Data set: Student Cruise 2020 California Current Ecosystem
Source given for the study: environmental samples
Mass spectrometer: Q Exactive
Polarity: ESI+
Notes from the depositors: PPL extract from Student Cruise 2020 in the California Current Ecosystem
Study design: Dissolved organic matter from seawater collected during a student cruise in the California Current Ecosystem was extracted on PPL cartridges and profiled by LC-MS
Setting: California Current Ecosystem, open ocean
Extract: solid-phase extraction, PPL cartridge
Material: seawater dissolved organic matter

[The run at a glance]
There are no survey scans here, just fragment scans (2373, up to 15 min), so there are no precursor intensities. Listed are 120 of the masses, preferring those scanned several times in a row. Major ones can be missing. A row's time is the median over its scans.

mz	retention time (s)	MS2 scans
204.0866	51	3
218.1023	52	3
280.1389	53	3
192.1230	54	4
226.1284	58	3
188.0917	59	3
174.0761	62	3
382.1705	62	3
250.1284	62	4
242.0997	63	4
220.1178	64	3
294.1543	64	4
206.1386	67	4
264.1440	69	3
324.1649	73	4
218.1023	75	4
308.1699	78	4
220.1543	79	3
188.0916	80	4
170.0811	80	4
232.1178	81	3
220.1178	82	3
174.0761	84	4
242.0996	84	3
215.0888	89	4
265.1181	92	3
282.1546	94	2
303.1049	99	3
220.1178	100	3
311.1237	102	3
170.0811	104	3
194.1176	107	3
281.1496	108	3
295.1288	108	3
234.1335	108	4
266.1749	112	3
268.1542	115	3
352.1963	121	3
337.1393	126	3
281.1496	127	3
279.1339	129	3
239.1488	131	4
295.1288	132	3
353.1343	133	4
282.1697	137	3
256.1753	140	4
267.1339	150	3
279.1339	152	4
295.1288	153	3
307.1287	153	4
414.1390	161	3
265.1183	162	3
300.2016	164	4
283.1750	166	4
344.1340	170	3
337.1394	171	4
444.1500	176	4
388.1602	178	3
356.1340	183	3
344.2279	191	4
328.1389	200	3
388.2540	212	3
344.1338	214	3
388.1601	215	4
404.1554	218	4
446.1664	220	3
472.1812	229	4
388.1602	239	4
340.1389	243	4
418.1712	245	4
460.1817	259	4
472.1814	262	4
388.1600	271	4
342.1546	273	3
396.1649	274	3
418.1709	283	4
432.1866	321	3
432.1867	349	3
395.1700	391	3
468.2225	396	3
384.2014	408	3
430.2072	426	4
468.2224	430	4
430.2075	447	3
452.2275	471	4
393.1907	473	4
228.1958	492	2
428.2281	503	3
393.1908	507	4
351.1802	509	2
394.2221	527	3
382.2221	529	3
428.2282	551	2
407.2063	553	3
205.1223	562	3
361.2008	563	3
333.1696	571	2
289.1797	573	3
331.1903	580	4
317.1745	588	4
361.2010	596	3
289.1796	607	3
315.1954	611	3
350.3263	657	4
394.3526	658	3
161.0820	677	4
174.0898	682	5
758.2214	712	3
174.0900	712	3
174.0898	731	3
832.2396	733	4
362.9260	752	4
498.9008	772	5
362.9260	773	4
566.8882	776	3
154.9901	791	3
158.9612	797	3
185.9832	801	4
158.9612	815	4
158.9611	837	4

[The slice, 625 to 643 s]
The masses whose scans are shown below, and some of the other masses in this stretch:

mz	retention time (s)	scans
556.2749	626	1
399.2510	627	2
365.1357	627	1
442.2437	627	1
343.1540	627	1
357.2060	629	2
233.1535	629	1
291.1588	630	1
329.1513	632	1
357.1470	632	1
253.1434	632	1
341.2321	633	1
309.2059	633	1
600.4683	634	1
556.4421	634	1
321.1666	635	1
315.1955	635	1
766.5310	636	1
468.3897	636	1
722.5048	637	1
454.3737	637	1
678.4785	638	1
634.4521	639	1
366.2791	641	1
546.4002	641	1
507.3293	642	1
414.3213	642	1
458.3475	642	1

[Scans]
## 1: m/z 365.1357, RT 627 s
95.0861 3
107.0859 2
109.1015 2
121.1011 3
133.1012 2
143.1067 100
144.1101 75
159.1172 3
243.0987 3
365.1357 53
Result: Likely formula C20H22O5 ([M+Na]+, ion C20H22NaO5+). Estimated probability 0.90.
Assigned peaks:
  365.1357: precursor
  143.1067: C8H15O2+

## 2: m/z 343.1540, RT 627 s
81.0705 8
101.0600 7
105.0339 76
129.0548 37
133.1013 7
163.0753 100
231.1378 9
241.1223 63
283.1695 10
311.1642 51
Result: Comes out with scan 1, and together they fit one molecule, C20H22O5, as [M+Na]+ there and [M+H]+ here. [M+H]+ of C20H22O5; probably Di(propylene glycol) dibenzoate, CC(COCC(C)OC(=O)c1ccccc1)OC(=O)c1ccccc1 or a near isomer. Estimated probability 0.76. Likely class: Benzene and substituted derivatives.
Chance of each structure for C20H22O5 [M+H]+:
  0.14 Di(propylene glycol) dibenzoate, CC(COCC(C)OC(=O)c1ccccc1)OC(=O)c1ccccc1
  0.03 2-(2-benzoyloxypropoxy)propyl benzoate, CC(COC(=O)c1ccccc1)OCC(C)OC(=O)c1ccccc1
  0.03 1-(1-benzoyloxypropoxy)propyl benzoate, CCC(OC(=O)c1ccccc1)OC(CC)OC(=O)c1ccccc1
  0.80 other
Assigned peaks:
  241.1223: C16H17O2+
  231.1378: C15H19O2+
  163.0753: C10H11O2+
  133.1013: C10H13+
  129.0548: C6H9O3+
  105.0339: C7H5O+
  101.0600: C5H9O2+
  81.0705: C6H9+

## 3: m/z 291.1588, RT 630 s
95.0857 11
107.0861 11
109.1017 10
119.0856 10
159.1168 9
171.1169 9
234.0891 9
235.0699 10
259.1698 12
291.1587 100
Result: Likely formula C17H22O4 ([M+H]+, ion C17H23O4+). Estimated probability 0.91.
Assigned peaks:
  291.1587: precursor
  234.0891: C13H14O4+•
  171.1169: C13H15+
  159.1168: C12H15+
  119.0856: C9H11+
  109.1017: C8H13+
  107.0861: C8H11+
  95.0857: C7H11+

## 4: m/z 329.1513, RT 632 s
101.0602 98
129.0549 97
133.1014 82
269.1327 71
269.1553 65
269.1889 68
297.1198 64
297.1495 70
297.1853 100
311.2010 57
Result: Fragments with one fitting formula: 133.1014 C10H13+, 129.0549 C6H9O3+, 101.0602 C5H9O2+. No confident formula. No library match.

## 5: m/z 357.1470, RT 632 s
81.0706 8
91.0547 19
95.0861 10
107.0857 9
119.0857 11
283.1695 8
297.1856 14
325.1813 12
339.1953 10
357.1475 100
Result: Fragments with one fitting formula: 119.0857 C9H11+, 107.0857 C8H11+, 95.0861 C7H11+, 91.0547 C7H7+. Commonly read as 91.0547 (benzyl or tropylium), though other structures fit. No confident formula. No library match.

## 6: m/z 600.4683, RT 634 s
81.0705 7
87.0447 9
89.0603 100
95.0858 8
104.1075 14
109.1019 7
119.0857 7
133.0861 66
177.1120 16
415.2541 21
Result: [M+NH4]+ of C30H62O10; probably Polidocanol, CCCCCCCCCCCCOCCOCCOCCOCCOCCOCCOCCOCCOCCO or a near isomer. Estimated probability 0.80.
Assigned peaks:
  415.2541: C18H39O10+
  177.1120: C8H17O4+
  133.0861: C6H13O3+
  119.0857: C9H11+
  109.1019: C8H13+
  95.0858: C7H11+
  89.0603: C4H9O2+
  87.0447: C4H7O2+
  81.0705: C6H9+

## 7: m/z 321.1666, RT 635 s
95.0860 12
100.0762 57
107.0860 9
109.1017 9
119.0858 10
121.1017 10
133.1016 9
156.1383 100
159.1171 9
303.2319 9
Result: Fragments with one fitting formula: 159.1171 C12H15+, 156.1383 C9H18NO+, 133.1016 C10H13+, 121.1017 C9H13+, 119.0858 C9H11+, 109.1017 C8H13+, 107.0860 C8H11+, 100.0762 C5H10NO+, 95.0860 C7H11+. No confident formula. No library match.

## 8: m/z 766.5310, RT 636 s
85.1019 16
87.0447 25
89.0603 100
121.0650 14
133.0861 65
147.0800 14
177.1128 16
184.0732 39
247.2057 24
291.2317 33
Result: Fragments with one fitting formula: 133.0861 C6H13O3+, 121.0650 C8H9O+, 89.0603 C4H9O2+, 87.0447 C4H7O2+, 85.1019 C6H13+. Commonly read as 133.0861 (polyethylene glycol unit), 89.0603 (polyethylene glycol unit), though other structures fit. No confident formula. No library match.

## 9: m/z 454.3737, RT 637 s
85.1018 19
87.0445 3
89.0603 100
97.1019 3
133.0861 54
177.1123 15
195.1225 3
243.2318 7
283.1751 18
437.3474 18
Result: [M+NH4]+ of C23H48O7; a weak lead is CCCCCCCCCCCOCCOCCOCCOCCOCCOCCO or something close to it. Estimated probability 0.66.
Assigned peaks:
  437.3474: C23H49O7+
  283.1751: C12H27O7+
  243.2318: C15H31O2+
  177.1123: C8H17O4+
  133.0861: C6H13O3+
  89.0603: C4H9O2+
  85.1018: C6H13+

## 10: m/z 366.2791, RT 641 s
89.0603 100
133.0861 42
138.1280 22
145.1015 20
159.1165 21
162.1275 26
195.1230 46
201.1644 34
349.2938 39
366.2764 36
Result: Likely formula C25H35NO ([M+H]+, ion C25H36NO+). A better scan would help confirm this. Estimated probability 0.73.
Assigned peaks:
  366.2764: precursor
  201.1644: C15H21+
  162.1275: C11H16N+
  159.1165: C12H15+
  145.1015: C11H13+
  138.1280: C9H16N+

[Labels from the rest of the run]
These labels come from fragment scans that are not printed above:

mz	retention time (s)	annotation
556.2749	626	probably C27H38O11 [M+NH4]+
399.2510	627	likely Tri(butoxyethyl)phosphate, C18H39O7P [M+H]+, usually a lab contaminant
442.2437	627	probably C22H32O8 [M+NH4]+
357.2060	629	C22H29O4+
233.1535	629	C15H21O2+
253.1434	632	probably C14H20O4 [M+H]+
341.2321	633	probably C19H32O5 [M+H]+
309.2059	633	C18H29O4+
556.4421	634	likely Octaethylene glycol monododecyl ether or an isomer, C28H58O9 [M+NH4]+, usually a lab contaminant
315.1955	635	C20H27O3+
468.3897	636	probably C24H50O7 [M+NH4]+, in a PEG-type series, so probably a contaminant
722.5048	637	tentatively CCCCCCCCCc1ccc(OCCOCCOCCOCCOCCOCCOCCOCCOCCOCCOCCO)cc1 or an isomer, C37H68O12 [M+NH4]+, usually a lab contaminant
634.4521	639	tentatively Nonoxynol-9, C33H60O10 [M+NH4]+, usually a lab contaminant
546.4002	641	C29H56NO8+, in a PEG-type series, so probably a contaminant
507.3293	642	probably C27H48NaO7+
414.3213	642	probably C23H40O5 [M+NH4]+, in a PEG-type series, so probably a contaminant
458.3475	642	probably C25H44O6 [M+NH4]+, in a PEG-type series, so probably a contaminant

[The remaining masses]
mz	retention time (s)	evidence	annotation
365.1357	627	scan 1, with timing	probably [M+Na]+ of the molecule that gives 343.1540 (likely Di(propylene glycol) dibenzoate or an isomer), usually a lab contaminant
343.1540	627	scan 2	likely Di(propylene glycol) dibenzoate or an isomer, C20H22O5 [M+H]+, usually a lab contaminant
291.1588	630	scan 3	probably C17H22O4 [M+H]+
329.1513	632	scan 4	unknown
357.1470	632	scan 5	unknown
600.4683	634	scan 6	likely Polidocanol or an isomer, C30H62O10 [M+NH4]+, usually a lab contaminant
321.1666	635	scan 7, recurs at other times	unknown (perhaps background, or a peak's tail)
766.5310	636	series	likely a PEG-type polymer or detergent, one of a series with steps of C2H4O
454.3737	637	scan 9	tentatively CCCCCCCCCCCOCCOCCOCCOCCOCCOCCO or an isomer, C23H48O7 [M+NH4]+, usually a lab contaminant
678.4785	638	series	likely a PEG-type polymer or detergent, one of a series with steps of C2H4O
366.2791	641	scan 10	probably C25H35NO [M+H]+

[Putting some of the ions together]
- At 627 s, 2 masses probably come from one molecule, likely Di(propylene glycol) dibenzoate or an isomer (C20H22O5), usually a lab contaminant: 343.1540 [M+H]+ and 365.1357 [M+Na]+.